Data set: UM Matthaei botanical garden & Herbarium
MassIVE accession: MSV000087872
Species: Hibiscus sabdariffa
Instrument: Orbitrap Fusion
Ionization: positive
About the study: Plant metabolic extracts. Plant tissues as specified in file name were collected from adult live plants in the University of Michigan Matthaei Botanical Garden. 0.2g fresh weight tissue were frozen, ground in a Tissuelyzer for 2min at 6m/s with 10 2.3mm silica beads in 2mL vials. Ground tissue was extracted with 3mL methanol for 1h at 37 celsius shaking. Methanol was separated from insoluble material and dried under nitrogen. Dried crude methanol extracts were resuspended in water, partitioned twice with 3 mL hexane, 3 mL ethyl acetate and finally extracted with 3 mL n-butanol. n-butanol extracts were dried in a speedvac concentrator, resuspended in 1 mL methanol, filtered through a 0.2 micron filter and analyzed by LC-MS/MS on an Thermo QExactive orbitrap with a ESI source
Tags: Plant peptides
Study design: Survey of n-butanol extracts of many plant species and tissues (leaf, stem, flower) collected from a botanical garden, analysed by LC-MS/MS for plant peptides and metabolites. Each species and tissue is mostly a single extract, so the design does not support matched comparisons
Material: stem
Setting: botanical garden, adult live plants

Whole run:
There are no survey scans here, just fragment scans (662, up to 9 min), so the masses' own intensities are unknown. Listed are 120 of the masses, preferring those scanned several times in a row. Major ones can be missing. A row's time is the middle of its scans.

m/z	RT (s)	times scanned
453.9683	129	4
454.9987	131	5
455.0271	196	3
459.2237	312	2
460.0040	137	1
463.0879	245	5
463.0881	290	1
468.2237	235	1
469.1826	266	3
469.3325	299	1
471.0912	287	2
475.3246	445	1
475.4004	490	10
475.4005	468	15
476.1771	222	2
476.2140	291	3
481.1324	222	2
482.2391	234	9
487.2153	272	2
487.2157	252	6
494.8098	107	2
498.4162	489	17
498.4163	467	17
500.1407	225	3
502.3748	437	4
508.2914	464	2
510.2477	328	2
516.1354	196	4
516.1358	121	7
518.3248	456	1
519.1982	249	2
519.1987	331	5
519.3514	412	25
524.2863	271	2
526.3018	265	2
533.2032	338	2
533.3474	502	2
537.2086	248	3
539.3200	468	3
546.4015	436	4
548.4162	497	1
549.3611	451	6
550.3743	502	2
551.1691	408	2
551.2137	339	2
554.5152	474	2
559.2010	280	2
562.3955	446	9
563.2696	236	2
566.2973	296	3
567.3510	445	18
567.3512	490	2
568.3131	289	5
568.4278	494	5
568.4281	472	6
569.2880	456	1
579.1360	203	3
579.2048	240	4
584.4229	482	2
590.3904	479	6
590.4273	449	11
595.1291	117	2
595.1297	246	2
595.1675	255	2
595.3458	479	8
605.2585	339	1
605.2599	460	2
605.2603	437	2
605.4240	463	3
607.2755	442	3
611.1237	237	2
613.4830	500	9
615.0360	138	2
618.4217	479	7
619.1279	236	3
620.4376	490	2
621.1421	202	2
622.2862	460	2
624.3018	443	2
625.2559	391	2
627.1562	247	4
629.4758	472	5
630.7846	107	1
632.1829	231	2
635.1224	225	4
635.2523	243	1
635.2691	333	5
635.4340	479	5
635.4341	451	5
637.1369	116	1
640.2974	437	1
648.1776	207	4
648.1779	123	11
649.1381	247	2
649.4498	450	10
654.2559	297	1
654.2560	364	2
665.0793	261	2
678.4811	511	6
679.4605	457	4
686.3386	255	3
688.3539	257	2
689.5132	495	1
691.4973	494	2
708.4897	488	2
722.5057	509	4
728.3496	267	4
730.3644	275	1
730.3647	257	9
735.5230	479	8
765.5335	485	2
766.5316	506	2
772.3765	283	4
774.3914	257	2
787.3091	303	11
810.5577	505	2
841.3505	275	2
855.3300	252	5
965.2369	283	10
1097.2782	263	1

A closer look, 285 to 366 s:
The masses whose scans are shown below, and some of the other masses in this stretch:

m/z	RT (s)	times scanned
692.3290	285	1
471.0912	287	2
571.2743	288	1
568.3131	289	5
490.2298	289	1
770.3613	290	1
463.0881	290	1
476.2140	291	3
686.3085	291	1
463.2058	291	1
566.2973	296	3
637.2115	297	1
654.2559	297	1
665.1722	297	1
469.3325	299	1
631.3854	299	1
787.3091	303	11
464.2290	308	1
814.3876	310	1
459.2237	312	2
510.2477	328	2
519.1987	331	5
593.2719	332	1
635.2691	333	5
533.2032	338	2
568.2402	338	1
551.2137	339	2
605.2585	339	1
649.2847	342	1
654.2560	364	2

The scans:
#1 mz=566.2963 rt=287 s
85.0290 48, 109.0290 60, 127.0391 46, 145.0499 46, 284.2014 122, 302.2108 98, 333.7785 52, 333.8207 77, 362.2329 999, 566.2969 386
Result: Ranked ion formulas (unconfirmed): C29H44NO10+ 0.61. If C29H44NO10+: assigned ions: 362.2329 C21H32NO4+, 302.2108 C19H28NO2+, 284.2014 C19H26NO+, 145.0499 C6H9O4+, 127.0391 C6H7O3+, 109.0290 C6H5O2+, 85.0290 C4H5O2+.

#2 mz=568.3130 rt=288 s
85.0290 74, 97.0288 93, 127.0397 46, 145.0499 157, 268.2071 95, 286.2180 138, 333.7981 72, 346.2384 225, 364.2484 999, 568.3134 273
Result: Tentative composition C29H46NO10+.
Peak formulas, by exact mass:
- 568.3134 C29H46NO10+ (precursor)
- 364.2484 C21H34NO4+
- 346.2384 C21H32NO3+
- 286.2180 C19H28NO+
- 268.2071 C19H26N+
- 145.0499 C6H9O4+
- 127.0397 C6H7O3+
- 97.0288 C5H5O2+
- 85.0290 C4H5O2+

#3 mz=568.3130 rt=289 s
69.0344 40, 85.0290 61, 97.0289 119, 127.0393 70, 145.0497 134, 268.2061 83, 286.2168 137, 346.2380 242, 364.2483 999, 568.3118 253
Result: Tentative composition C29H46NO10+.
Peak formulas, by exact mass:
- 568.3118 C29H46NO10+ (precursor)
- 364.2483 C21H34NO4+
- 346.2380 C21H32NO3+
- 286.2168 C19H28NO+
- 268.2061 C19H26N+
- 145.0497 C6H9O4+
- 127.0393 C6H7O3+
- 97.0289 C5H5O2+
- 85.0290 C4H5O2+

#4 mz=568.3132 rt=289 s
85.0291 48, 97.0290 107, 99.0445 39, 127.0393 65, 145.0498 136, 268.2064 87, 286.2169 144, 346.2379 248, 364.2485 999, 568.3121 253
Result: Tentative composition C29H46NO10+.
Peak formulas, by exact mass:
- 568.3121 C29H46NO10+ (precursor)
- 364.2485 C21H34NO4+
- 346.2379 C21H32NO3+
- 286.2169 C19H28NO+
- 268.2064 C19H26N+
- 145.0498 C6H9O4+
- 127.0393 C6H7O3+
- 97.0290 C5H5O2+
- 85.0291 C4H5O2+

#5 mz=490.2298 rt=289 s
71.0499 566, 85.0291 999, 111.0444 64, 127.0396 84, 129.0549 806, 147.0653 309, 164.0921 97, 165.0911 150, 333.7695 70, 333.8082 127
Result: [M+NH4]+ of C22H32O11; a weak lead is Eugenol rutinoside, C=CCc1ccc(OC2OC(COC3OC(C)C(O)C(O)C3O)C(O)C(O)C2O)c(OC)c1 or something close to it.
Candidates for C22H32O11 [M+NH4]+, with the chance of each:
- 0.35 Eugenol rutinoside, C=CCc1ccc(OC2OC(COC3OC(C)C(O)C(O)C3O)C(O)C(O)C2O)c(OC)c1
- 0.65 something else
Peak formulas, by exact mass:
- 165.0911 C10H13O2+
- 164.0921 C6H14NO4+
- 147.0653 C6H11O4+
- 129.0549 C6H9O3+
- 127.0396 C6H7O3+
- 111.0444 C6H7O2+
- 85.0291 C4H5O2+
- 71.0499 C4H7O+

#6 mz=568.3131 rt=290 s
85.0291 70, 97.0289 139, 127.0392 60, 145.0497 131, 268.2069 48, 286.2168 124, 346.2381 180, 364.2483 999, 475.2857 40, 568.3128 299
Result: Tentative composition C29H46NO10+.
Peak formulas, by exact mass:
- 568.3128 C29H46NO10+ (precursor)
- 364.2483 C21H34NO4+
- 346.2381 C21H32NO3+
- 286.2168 C19H28NO+
- 268.2069 C19H26N+
- 145.0497 C6H9O4+
- 127.0392 C6H7O3+
- 97.0289 C5H5O2+
- 85.0291 C4H5O2+

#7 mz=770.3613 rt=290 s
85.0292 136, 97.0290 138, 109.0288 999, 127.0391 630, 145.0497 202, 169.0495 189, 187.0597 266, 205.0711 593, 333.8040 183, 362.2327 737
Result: Low-mass fragments fit 127.0391 C6H7O3+, 109.0288 C6H5O2+, 97.0290 C5H5O2+, 85.0292 C4H5O2+.

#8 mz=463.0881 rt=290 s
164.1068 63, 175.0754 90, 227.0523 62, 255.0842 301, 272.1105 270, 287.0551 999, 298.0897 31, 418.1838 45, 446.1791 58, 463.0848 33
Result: Tentative composition C21H19O12+. Likely class: Flavonoids.
Peak formulas, by exact mass:
- 463.0848 C21H19O12+ (precursor)
- 287.0551 C15H11O6+
- 175.0754 C11H11O2+

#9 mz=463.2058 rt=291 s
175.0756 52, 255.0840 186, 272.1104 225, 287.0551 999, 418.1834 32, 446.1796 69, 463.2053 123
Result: No confident match or formula.

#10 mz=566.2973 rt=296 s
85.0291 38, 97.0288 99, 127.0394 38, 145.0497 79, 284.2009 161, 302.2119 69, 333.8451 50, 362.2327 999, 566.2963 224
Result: Low-mass fragments fit 97.0288 C5H5O2+. Ranked ion formulas (unconfirmed): C29H44NO10+ 0.45.

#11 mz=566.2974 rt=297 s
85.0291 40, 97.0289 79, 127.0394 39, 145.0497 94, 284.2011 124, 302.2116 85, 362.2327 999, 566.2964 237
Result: Low-mass fragments fit 97.0289 C5H5O2+. Ranked ion formulas (unconfirmed): C29H44NO10+ 0.44.

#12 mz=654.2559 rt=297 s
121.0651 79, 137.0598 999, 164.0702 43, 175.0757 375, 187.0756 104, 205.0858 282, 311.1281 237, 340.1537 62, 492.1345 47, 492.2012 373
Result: Tentative composition C34H40NO12+.
Peak formulas, by exact mass:
- 492.2012 C28H30NO7+
- 340.1537 C20H22NO4+
- 311.1281 C19H19O4+
- 205.0858 C12H13O3+
- 187.0756 C12H11O2+
- 175.0757 C11H11O2+
- 164.0702 C9H10NO2+
- 137.0598 C8H9O2+
- 121.0651 C8H9O+

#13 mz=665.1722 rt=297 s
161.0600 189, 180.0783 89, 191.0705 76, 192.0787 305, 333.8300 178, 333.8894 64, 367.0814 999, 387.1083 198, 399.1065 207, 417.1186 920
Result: C30H33O17+; most likely C30H32O17 as [M+H]+. No structure assigned. A better scan would help confirm this.
Candidates for C30H32O17 [M+H]+, with the chance of each:
- 0.11 CC1OC(OC2C(c3c(O)cc4oc(-c5ccc(O)cc5)cc(=O)c4c3O)OC(COC(=O)CC(=O)O)C(O)C2O)C(O)C(O)C1O (in silico)
- 0.89 something else
Peak formulas, by exact mass:
- 417.1186 C21H21O9+
- 399.1065 C21H19O8+
- 387.1083 C20H19O8+
- 367.0814 C20H15O7+
- 192.0787 C11H12O3+•
- 191.0705 C11H11O3+
- 161.0600 C10H9O2+

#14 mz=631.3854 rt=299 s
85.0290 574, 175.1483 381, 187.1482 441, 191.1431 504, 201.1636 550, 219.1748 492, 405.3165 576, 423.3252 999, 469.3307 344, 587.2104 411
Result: C36H55O9+; most likely C36H54O9 as [M+H]+. No structure assigned. Likely class: Prenol lipids.
Peak formulas, by exact mass:
- 469.3307 C30H45O4+
- 423.3252 C29H43O2+
- 405.3165 C29H41O+
- 219.1748 C15H23O+
- 201.1636 C15H21+
- 191.1431 C13H19O+
- 187.1482 C14H19+
- 175.1483 C13H19+
- 85.0290 C4H5O2+

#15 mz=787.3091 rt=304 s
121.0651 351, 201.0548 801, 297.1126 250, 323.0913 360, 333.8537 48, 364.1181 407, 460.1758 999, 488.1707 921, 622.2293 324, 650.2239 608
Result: C42H47N2O13+; most likely C42H46N2O13 as [M+H]+. No structure assigned. Likely class: Lignan glycosides.
Peak formulas, by exact mass:
- 650.2239 C34H36NO12+
- 622.2293 C33H36NO11+
- 488.1707 C28H26NO7+
- 460.1758 C27H26NO6+
- 364.1181 C21H18NO5+
- 323.0913 C19H15O5+
- 297.1126 C18H17O4+
- 201.0548 C12H9O3+
- 121.0651 C8H9O+

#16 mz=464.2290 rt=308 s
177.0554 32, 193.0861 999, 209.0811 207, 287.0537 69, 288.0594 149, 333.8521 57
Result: C24H34NO8+; most likely C24H30O8 as [M+NH4]+. No structure assigned.
Candidates for C24H30O8 [M+NH4]+, with the chance of each:
- 0.11 CC=Cc1cc(OC)c(OC(C)C(OC(C)=O)c2cc(OC)c(O)c(OC)c2)c(OC)c1
- 0.89 something else
Peak formulas, by exact mass:
- 209.0811 C11H13O4+
- 193.0861 C11H13O3+

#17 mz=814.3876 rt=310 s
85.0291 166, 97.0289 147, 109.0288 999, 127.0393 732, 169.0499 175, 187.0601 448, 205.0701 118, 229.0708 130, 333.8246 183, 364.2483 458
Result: Low-mass fragments fit 127.0393 C6H7O3+, 109.0288 C6H5O2+, 97.0289 C5H5O2+, 85.0291 C4H5O2+.

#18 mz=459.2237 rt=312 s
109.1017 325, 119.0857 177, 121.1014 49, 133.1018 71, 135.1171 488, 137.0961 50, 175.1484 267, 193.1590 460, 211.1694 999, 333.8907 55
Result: [M+H]+ of C22H34O10; a weak lead is CC1=CC(=O)CC(C)(C)C1CCC(C)OC1OC(COC(=O)CC(=O)O)C(O)C(O)C1O or something close to it. Likely class: Fatty Acyls.
Peak formulas, by exact mass:
- 211.1694 C13H23O2+
- 193.1590 C13H21O+
- 175.1484 C13H19+
- 137.0961 C9H13O+
- 135.1171 C10H15+
- 133.1018 C10H13+
- 121.1014 C9H13+
- 119.0857 C9H11+
- 109.1017 C8H13+

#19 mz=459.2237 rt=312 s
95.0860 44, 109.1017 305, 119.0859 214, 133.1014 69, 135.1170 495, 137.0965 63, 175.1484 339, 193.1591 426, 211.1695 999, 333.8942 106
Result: [M+H]+ of C22H34O10; a weak lead is CC1=CC(=O)CC(C)(C)C1CCC(C)OC1OC(COC(=O)CC(=O)O)C(O)C(O)C1O or something close to it. Likely class: Fatty Acyls.
Peak formulas, by exact mass:
- 211.1695 C13H23O2+
- 193.1591 C13H21O+
- 175.1484 C13H19+
- 137.0965 C9H13O+
- 135.1170 C10H15+
- 133.1014 C10H13+
- 119.0859 C9H11+
- 109.1017 C8H13+
- 95.0860 C7H11+

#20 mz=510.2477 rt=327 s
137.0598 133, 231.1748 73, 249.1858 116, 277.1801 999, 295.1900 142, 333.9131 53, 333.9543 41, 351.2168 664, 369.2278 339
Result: Ranked ion formulas (unconfirmed): C29H36NO7+ 0.76. If right, neutral C29H35NO7, [M+H]+. If C29H36NO7+: peaks explained: 351.2168 C20H31O5+, 295.1900 C17H27O4+, 277.1801 C17H25O3+, 249.1858 C16H25O2+, 231.1748 C16H23O+, 137.0598 C8H9O2+.

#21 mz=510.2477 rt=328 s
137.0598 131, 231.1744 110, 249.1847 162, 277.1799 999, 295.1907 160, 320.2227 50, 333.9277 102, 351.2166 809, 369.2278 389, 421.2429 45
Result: Ranked ion formulas (unconfirmed): C29H36NO7+ 0.74. If C29H36NO7+: fragments: 351.2166 C20H31O5+, 320.2227 C19H30NO3+, 295.1907 C17H27O4+, 277.1799 C17H25O3+, 249.1847 C16H25O2+, 231.1744 C16H23O+, 137.0598 C8H9O2+.

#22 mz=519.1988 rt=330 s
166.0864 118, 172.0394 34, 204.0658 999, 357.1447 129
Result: Precursor loses C6H10O5 to 357.1447. Ranked ion formulas (unconfirmed): C25H31N2O10+ 0.10.

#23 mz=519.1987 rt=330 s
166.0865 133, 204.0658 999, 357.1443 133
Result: Ranked ion formulas (unconfirmed): C25H31N2O10+ 0.11.

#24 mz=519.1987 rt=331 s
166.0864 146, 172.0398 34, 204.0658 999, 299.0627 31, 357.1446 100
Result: Precursor loses C6H10O5 to 357.1446. Ranked ion formulas (unconfirmed): C25H31N2O10+ 0.25.

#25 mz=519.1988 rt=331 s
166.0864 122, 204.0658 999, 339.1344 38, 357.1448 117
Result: Precursor loses C6H10O5 to 357.1448. Ranked ion formulas (unconfirmed): C25H31N2O10+ 0.12.

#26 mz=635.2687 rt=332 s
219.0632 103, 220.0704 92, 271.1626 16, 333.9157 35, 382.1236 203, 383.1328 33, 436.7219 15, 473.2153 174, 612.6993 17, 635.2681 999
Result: C30H44NaO13+; most likely C30H44O13 as [M+Na]+. No structure assigned.
Peak formulas, by exact mass:
- 635.2681 C30H44NaO13+ (precursor)
- 473.2153 C24H34NaO8+
- 382.1236 C16H23NaO9+•
- 220.0704 C10H13NaO4+•
- 219.0632 C10H12NaO4+

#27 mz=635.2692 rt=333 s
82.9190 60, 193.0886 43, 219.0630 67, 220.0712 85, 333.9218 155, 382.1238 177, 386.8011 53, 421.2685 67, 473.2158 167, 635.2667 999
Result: C30H44NaO13+; most likely C30H44O13 as [M+Na]+. No structure assigned. A better scan would help confirm this.
Peak formulas, by exact mass:
- 635.2667 C30H44NaO13+ (precursor)
- 473.2158 C24H34NaO8+
- 382.1238 C16H23NaO9+•
- 220.0712 C10H13NaO4+•
- 219.0630 C10H12NaO4+

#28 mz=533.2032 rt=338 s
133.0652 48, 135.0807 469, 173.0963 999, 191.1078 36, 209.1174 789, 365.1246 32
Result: Tentative composition C27H33O11+. A better scan would help confirm this.
Peak formulas, by exact mass:
- 209.1174 C12H17O3+
- 173.0963 C12H13O+
- 135.0807 C9H11O+
- 133.0652 C9H9O+

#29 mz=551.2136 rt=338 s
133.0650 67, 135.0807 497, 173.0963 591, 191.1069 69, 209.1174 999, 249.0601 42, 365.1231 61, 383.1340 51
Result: Ranked ion formulas (unconfirmed): C27H35O12+ 0.71. If C27H35O12+: assigned ions: 383.1340 C18H23O9+, 365.1231 C18H21O8+, 249.0601 C9H13O8+, 209.1174 C12H17O3+, 191.1069 C12H15O2+, 173.0963 C12H13O+, 135.0807 C9H11O+, 133.0650 C9H9O+.

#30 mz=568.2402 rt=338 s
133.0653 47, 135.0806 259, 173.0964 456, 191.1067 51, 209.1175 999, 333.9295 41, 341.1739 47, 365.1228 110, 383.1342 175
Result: Tentative composition C27H38NO12+. A better scan would help confirm this.
Peak formulas, by exact mass:
- 383.1342 C18H23O9+
- 365.1228 C18H21O8+
- 341.1739 C21H25O4+
- 209.1175 C12H17O3+
- 191.1067 C12H15O2+
- 173.0964 C12H13O+
- 135.0806 C9H11O+
- 133.0653 C9H9O+

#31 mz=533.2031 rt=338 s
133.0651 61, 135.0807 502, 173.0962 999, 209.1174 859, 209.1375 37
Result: Tentative composition C27H33O11+. A better scan would help confirm this.
Peak formulas, by exact mass:
- 209.1174 C12H17O3+
- 173.0962 C12H13O+
- 135.0807 C9H11O+
- 133.0651 C9H9O+

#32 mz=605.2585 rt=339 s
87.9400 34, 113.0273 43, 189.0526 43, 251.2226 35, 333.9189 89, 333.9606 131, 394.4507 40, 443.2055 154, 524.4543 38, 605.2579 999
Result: Tentative composition C29H42NaO12+. A better scan would help confirm this.

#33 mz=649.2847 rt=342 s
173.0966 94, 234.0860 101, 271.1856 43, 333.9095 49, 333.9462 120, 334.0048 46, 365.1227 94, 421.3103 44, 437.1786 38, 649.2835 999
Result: Tentative composition C31H46NaO13+. A better scan would help confirm this.

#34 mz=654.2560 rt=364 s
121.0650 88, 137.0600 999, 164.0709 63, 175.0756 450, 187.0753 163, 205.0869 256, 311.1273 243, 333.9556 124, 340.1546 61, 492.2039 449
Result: Tentative composition C34H40NO12+.
Peak formulas, by exact mass:
- 492.2039 C28H30NO7+
- 340.1546 C20H22NO4+
- 311.1273 C19H19O4+
- 205.0869 C12H13O3+
- 187.0753 C12H11O2+
- 175.0756 C11H11O2+
- 164.0709 C9H10NO2+
- 137.0600 C8H9O2+
- 121.0650 C8H9O+

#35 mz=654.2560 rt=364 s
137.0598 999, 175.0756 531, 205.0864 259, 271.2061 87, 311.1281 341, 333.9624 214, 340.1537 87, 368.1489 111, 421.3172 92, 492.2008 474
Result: Tentative composition C34H40NO12+.
Peak formulas, by exact mass:
- 492.2008 C28H30NO7+
- 368.1489 C21H22NO5+
- 340.1537 C20H22NO4+
- 311.1281 C19H19O4+
- 271.2061 C19H27O+
- 205.0864 C12H13O3+
- 175.0756 C11H11O2+
- 137.0598 C8H9O2+

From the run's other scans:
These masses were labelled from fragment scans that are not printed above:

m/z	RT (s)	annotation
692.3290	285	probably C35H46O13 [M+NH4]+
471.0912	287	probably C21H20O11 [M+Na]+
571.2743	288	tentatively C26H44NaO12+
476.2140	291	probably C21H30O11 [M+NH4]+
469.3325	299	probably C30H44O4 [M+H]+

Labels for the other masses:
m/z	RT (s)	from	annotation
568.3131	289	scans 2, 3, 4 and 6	tentatively C29H46NO10+
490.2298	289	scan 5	tentatively Eugenol rutinoside or an isomer, C22H32O11 [M+NH4]+
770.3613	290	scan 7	unknown
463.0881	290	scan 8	tentatively C21H19O12+
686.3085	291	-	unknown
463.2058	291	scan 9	unknown
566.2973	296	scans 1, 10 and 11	unknown
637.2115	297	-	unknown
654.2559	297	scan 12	tentatively C34H40NO12+
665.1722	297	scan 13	probably C30H32O17 [M+H]+
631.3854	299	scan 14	probably C36H54O9 [M+H]+
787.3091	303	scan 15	probably C42H46N2O13 [M+H]+
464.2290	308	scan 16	probably C24H30O8 [M+NH4]+
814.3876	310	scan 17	unknown
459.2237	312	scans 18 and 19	tentatively CC1=CC(=O)CC(C)(C)C1CCC(C)OC1OC(COC(=O)CC(=O)O)C(O)C(O)C1O or an isomer, C22H34O10 [M+H]+
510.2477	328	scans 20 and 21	unknown
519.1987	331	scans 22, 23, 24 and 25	unknown
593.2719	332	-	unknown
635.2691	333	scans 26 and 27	probably C30H44O13 [M+Na]+
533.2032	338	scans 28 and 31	tentatively C27H33O11+
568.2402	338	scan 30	tentatively C27H38NO12+
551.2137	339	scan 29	unknown
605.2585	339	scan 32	tentatively C29H42NaO12+
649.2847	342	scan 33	tentatively C31H46NaO13+
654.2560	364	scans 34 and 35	tentatively C34H40NO12+